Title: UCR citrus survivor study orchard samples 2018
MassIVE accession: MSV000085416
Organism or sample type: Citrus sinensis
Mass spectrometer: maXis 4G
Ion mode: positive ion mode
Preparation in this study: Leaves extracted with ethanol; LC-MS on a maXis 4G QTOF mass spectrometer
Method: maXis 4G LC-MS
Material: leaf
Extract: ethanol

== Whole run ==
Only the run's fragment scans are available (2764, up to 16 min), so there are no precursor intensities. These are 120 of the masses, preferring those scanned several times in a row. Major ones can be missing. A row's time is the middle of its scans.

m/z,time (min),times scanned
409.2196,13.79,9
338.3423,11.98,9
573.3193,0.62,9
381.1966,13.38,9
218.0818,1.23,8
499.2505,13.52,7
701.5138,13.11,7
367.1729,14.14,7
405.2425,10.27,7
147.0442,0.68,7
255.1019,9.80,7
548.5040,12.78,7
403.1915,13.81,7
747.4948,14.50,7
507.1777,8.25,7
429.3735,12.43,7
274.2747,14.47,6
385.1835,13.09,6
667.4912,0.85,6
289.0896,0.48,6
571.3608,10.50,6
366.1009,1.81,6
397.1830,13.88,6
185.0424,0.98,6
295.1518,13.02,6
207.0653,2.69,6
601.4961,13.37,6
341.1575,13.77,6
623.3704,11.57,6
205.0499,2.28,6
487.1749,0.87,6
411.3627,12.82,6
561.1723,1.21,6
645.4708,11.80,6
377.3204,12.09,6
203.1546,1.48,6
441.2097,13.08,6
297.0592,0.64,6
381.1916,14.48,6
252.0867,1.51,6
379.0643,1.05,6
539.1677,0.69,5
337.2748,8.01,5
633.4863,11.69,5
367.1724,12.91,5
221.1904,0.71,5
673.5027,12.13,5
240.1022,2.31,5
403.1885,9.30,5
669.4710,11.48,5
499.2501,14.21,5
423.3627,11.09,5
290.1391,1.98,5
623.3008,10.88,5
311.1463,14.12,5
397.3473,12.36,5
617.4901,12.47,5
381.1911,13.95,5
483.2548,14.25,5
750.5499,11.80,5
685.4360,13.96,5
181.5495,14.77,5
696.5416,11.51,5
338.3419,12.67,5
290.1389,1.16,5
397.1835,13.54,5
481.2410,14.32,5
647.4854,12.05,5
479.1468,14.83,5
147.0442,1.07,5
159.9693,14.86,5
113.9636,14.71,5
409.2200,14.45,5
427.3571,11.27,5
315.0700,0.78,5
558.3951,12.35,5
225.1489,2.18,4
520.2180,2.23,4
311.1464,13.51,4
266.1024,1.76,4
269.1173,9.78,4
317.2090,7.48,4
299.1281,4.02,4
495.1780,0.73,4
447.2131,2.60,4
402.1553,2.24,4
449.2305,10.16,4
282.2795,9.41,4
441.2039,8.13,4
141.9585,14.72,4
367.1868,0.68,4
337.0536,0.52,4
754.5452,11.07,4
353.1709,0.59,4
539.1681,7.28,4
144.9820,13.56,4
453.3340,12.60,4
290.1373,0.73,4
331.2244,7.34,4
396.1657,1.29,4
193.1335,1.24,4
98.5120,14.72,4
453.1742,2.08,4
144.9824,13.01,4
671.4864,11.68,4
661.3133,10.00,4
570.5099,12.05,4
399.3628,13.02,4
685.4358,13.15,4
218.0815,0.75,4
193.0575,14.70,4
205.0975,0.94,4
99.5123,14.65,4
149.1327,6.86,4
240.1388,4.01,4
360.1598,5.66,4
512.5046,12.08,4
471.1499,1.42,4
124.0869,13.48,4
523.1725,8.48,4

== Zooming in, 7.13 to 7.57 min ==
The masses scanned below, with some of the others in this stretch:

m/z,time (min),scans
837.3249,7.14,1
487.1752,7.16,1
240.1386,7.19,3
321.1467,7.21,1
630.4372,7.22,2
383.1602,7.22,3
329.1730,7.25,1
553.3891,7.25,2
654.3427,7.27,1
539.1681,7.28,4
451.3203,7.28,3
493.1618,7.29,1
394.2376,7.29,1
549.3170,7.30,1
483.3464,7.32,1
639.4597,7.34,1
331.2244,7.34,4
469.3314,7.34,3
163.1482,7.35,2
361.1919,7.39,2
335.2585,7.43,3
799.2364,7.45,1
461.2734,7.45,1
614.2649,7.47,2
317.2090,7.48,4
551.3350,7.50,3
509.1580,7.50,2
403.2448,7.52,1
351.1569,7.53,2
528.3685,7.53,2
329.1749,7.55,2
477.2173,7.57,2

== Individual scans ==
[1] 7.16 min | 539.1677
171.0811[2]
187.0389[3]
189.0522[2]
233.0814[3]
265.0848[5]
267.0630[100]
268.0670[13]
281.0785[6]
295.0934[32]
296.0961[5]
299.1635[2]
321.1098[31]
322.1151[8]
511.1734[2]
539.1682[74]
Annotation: C30H28NaO8+; most likely C30H28O8 as [M+Na]+. No structure assigned. Confidence 0.95.
Assigned peaks: 539.1682 C30H28NaO8+ precursor | 321.1098 C18H18NaO4+ | 295.0934 C16H16NaO4+ | 281.0785 C15H14NaO4+ | 267.0630 C14H12NaO4+ | 265.0848 C17H13O3+

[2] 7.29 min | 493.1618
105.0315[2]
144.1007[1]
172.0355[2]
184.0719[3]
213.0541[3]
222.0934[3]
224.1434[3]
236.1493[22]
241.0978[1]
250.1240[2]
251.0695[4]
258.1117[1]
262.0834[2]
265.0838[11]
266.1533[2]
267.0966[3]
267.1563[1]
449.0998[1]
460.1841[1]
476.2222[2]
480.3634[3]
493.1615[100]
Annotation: Tentative composition C29H26NaO6+. This scan alone may not settle the call.

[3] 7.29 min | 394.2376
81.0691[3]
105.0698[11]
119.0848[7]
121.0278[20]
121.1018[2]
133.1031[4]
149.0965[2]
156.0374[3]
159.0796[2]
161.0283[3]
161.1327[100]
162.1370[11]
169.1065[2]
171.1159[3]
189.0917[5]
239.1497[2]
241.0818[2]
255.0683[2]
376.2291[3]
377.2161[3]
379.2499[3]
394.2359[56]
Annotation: Tentative composition C25H32NO3+. Confidence 0.85.
Assigned peaks: 394.2359 C25H32NO3+ precursor | 189.0917 C12H13O2+ | 161.1327 C12H17+ | 121.0278 C7H5O2+ | 119.0848 C9H11+ | 105.0698 C8H9+

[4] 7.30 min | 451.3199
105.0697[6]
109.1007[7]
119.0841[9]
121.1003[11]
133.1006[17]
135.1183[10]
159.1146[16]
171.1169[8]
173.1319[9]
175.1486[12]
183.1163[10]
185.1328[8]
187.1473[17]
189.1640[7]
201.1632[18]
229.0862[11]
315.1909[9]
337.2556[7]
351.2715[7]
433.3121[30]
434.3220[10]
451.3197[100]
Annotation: Composition C30H43O3+; not identified further.

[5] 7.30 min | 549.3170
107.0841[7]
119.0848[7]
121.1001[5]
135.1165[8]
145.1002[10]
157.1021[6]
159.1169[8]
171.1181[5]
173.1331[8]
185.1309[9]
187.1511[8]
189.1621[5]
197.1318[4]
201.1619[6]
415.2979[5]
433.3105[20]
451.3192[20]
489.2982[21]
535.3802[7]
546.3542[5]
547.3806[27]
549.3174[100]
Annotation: Tentative composition C32H46NaO6+. Confidence 0.51.
Assigned peaks: 549.3174 C32H46NaO6+ precursor | 489.2982 C30H42NaO4+ (C2H4O2 lost) | 433.3105 C30H41O2+ | 197.1318 C15H17+ | 173.1331 C13H17+ | 159.1169 C12H15+ | 145.1002 C11H13+ | 135.1165 C10H15+ | 119.0848 C9H11+

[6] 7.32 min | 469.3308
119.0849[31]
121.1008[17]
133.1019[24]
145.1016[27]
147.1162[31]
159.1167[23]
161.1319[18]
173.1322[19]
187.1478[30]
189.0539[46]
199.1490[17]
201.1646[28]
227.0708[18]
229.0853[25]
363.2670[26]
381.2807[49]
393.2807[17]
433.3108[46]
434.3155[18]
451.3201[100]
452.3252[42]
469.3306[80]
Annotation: [M+H-H2O]+ of C30H46O5; a weak lead is 11-Anhydro-16-oxoalisol A, CC(CC(O)C(O)C(C)(C)O)C1=C2C=CC3C4(C)CCC(=O)C(C)(C)C4CCC3(C)C2(C)CC1=O or something close to it. Confidence 0.54. Class: Prenol lipids.
Candidates for C30H46O5 [M+H-H2O]+, with the chance of each: 11-Anhydro-16-oxoalisol A, CC(CC(O)C(O)C(C)(C)O)C1=C2C=CC3C4(C)CCC(=O)C(C)(C)C4CCC3(C)C2(C)CC1=O, p=0.41 | not listed, p=0.59
Assigned peaks: 469.3306 C30H45O4+ precursor | 451.3201 C30H43O3+ (H2O lost) | 433.3108 C30H41O2+ (2 H2O lost) | 363.2670 C26H35O+ | 229.0853 C14H13O3+ | 227.0708 C14H11O3+ | 201.1646 C15H21+ | 189.0539 C11H9O3+ | 187.1478 C14H19+ | 173.1322 C13H17+ | 161.1319 C12H17+ | 159.1167 C12H15+ | 147.1162 C11H15+ | 145.1016 C11H13+ | 133.1019 C10H13+ | 121.1008 C9H13+ | 119.0849 C9H11+

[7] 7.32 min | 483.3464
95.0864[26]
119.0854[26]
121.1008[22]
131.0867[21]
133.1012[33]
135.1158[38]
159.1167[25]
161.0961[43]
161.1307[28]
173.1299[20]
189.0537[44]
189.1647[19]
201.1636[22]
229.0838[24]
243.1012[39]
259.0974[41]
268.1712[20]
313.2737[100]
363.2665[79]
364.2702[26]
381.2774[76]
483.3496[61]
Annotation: By mass alone: 159.1167 C12H15+, 133.1012 C10H13+, 121.1008 C9H13+, 119.0854 C9H11+. Formula candidates: C29H48NaO4+, score 0.15.

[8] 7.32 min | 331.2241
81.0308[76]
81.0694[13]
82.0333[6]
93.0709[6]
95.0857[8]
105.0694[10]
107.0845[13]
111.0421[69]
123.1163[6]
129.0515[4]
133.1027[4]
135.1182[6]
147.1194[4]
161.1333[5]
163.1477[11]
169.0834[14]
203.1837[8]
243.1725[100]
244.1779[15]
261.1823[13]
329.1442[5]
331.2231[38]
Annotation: Tentative composition C19H32NaO3+. Confidence 0.71. Class: Prenol lipids.
Candidates for C19H32O3 [M+Na]+, with the chance of each: CC1=CC2C(CC1OC(=O)C(C)C)C(C)CCC2C(C)(C)O, p=0.23 | not listed, p=0.77
Assigned peaks: 331.2231 C19H32NaO3+ precursor | 261.1823 C15H26NaO2+ (C4H6O lost) | 243.1725 C15H24NaO+ (C4H8O2 lost) | 169.0834 C7H14NaO3+ | 163.1477 C12H19+ | 161.1333 C12H17+ | 129.0515 C4H10NaO3+ | 123.1163 C9H15+ | 111.0421 C4H8NaO2+ | 107.0845 C8H11+ | 105.0694 C8H9+ | 95.0857 C7H11+ | 81.0694 C6H9+ | 81.0308 C3H6NaO+

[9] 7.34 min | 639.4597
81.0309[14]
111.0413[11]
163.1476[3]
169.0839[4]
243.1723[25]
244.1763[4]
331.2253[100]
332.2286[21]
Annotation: Tentative composition C38H64NaO6+. Confidence 0.51.
Assigned peaks: 243.1723 C15H24NaO+ | 169.0839 C7H14NaO3+ | 111.0413 C4H8NaO2+ | 81.0309 C3H6NaO+

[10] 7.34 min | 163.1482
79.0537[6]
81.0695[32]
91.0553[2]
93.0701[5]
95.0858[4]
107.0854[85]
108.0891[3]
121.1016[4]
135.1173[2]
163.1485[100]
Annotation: Composition C12H19+; not identified further. Confidence 1.00.
Assigned peaks: 163.1485 C12H19+ precursor | 121.1016 C9H13+ (C3H6 lost) | 107.0854 C8H11+ (C4H8 lost) | 95.0858 C7H11+ (C5H8 lost) | 93.0701 C7H9+ (C5H10 lost) | 81.0695 C6H9+ (C6H10 lost) | 79.0537 C6H7+ (C6H12 lost)

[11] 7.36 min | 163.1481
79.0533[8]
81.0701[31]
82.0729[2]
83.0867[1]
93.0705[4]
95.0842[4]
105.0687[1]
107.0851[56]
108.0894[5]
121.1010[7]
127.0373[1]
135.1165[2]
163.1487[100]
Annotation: Composition C12H19+; not identified further. Confidence 1.00.
Assigned peaks: 163.1487 C12H19+ precursor | 121.1010 C9H13+ (C3H6 lost) | 107.0851 C8H11+ (C4H8 lost) | 93.0705 C7H9+ (C5H10 lost) | 81.0701 C6H9+ (C6H10 lost) | 79.0533 C6H7+ (C6H12 lost)

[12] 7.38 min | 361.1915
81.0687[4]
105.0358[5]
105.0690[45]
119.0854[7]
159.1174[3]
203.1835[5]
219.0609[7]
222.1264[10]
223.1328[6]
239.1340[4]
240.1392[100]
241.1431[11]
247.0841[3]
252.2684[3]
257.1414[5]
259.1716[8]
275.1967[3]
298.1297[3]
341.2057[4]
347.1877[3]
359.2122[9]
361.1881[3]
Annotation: C23H25N2O2+; most likely C23H24N2O2 as [M+H]+. No structure assigned. Confidence 0.81.
Assigned peaks: 361.1881 C23H25N2O2+ precursor | 240.1392 C16H18NO+ | 119.0854 C9H11+ | 105.0690 C8H9+

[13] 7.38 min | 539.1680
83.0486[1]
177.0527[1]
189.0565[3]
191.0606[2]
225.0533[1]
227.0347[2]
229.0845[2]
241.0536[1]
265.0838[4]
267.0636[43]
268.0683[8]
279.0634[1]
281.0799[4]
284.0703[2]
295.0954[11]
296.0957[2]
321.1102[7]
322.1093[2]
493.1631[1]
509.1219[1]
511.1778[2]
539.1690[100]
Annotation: C30H28NaO8+; most likely C30H28O8 as [M+Na]+. No structure assigned. Confidence 0.93.
Assigned peaks: 539.1690 C30H28NaO8+ precursor | 321.1102 C18H18NaO4+ | 295.0954 C18H15O4+ | 281.0799 C17H13O4+ | 267.0636 C14H12NaO4+ | 265.0838 C15H14NaO3+ | 227.0347 C13H7O4+

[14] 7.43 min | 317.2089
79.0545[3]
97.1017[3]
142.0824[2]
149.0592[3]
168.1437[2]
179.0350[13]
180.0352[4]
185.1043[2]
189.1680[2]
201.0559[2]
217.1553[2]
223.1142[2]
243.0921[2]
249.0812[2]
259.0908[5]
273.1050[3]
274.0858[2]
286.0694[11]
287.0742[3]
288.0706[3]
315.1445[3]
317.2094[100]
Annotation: Composition C18H30NaO3+; not identified further. Another ion of the same compound would help confirm this.

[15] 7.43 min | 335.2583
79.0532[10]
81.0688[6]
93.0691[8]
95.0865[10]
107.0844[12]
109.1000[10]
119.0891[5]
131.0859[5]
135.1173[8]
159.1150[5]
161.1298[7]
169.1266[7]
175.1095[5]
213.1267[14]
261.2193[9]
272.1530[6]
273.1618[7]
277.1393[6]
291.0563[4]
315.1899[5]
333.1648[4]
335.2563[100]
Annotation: Tentative composition C21H35O3+.

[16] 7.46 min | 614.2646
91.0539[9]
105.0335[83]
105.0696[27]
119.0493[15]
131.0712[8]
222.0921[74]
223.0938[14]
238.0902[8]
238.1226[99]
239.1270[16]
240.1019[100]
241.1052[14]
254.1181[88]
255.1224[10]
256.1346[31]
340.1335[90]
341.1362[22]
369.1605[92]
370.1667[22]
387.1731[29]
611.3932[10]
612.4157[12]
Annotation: By mass alone: 105.0696 C8H9+, 91.0539 C7H7+.

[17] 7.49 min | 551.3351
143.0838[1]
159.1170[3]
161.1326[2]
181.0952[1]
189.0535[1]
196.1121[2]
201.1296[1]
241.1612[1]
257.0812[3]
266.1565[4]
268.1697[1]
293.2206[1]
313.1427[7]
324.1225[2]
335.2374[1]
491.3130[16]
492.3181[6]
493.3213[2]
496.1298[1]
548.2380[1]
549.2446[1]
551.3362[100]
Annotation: Composition C32H48NaO6+; not identified further. Confidence 0.92.
Assigned peaks: 551.3362 C32H48NaO6+ precursor | 491.3130 C30H44NaO4+ (C2H4O2 lost) | 335.2374 C24H31O+ | 313.1427 C19H21O4+ | 257.0812 C15H13O4+ | 161.1326 C12H17+ | 159.1170 C12H15+

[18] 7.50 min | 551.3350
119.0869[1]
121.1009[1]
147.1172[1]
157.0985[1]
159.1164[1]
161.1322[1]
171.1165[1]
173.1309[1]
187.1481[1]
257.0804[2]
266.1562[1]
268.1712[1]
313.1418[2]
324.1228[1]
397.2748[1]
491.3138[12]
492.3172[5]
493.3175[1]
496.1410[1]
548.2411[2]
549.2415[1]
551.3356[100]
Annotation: C32H48NaO6+; most likely C32H48O6 as [M+Na]+. No structure assigned. Confidence 0.94.
Assigned peaks: 551.3356 C32H48NaO6+ precursor | 491.3138 C30H44NaO4+ (C2H4O2 lost) | 397.2748 C26H37O3+ | 257.0804 C15H13O4+ | 187.1481 C14H19+ | 171.1165 C13H15+ | 161.1322 C12H17+ | 159.1164 C12H15+ | 147.1172 C11H15+ | 121.1009 C9H13+

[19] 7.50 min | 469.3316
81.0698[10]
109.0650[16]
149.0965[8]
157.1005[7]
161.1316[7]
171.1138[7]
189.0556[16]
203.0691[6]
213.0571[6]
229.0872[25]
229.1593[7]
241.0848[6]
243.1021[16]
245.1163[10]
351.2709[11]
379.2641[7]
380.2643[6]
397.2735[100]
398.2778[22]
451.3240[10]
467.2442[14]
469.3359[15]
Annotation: Composition C30H45O4+; not identified further. Confidence 0.98.
Assigned peaks: 469.3359 C30H45O4+ precursor | 397.2735 C26H37O3+ (C4H8O lost) | 379.2641 C26H35O2+ (C4H10O2 lost) | 245.1163 C15H17O3+ | 243.1021 C15H15O3+ | 241.0848 C15H13O3+ | 229.1593 C16H21O+ | 161.1316 C12H17+ | 157.1005 C12H13+ | 149.0965 C10H13O+ | 109.0650 C7H9O+ | 81.0698 C6H9+

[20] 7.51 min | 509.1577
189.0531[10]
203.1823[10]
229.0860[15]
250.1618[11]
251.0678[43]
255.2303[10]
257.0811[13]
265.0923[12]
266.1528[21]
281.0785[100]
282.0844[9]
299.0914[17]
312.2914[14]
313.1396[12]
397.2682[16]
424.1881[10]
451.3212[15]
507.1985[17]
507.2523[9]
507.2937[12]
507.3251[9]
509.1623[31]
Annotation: Not annotated.

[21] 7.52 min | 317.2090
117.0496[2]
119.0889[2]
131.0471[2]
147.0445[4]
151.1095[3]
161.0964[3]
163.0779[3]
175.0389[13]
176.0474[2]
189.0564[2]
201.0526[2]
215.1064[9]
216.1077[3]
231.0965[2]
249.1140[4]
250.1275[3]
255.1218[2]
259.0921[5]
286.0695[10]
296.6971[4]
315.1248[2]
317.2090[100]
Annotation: Composition C18H30NaO3+; not identified further. Another ion of the same compound would help confirm this.

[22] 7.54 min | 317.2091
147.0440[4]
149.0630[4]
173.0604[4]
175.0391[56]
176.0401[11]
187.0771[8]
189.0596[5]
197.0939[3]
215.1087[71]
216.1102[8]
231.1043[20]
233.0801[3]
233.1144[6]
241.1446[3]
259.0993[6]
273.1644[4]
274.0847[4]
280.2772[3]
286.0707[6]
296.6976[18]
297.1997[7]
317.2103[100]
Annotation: Composition C18H30NaO3+; not identified further. Another ion of the same compound would help confirm this. Some main peaks are unassigned, so the spectrum may be mixed.

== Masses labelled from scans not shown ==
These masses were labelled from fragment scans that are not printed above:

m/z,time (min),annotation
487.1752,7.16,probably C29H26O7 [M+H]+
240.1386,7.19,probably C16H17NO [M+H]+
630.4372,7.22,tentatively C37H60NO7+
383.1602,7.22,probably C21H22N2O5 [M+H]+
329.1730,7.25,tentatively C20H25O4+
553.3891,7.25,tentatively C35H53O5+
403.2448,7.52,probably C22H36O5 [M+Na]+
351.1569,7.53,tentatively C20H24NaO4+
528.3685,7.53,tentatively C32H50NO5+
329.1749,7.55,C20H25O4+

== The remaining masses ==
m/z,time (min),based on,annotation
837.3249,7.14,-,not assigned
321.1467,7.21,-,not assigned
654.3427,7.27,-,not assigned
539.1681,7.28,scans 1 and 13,probably C30H28O8 [M+Na]+
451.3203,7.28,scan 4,probably C30H43O3+
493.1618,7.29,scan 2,tentatively C29H26NaO6+
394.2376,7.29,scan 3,tentatively C25H32NO3+
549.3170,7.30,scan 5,tentatively C32H46NaO6+
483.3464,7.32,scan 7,not assigned
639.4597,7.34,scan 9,tentatively C38H64NaO6+
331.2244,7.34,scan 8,tentatively C19H32NaO3+
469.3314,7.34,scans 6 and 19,"tentatively 11-Anhydro-16-oxoalisol A or an isomer, C30H46O5 [M+H-H2O]+"
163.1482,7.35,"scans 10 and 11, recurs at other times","C12H19+ (perhaps background, or a peak's tail)"
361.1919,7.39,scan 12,probably C23H24N2O2 [M+H]+
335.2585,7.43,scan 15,tentatively C21H35O3+
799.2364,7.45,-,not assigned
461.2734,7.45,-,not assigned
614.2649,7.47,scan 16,not assigned
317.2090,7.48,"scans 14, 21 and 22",probably C18H30NaO3+
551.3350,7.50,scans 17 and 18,probably C32H48O6 [M+Na]+
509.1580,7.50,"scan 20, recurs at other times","not assigned (perhaps background, or a peak's tail)"
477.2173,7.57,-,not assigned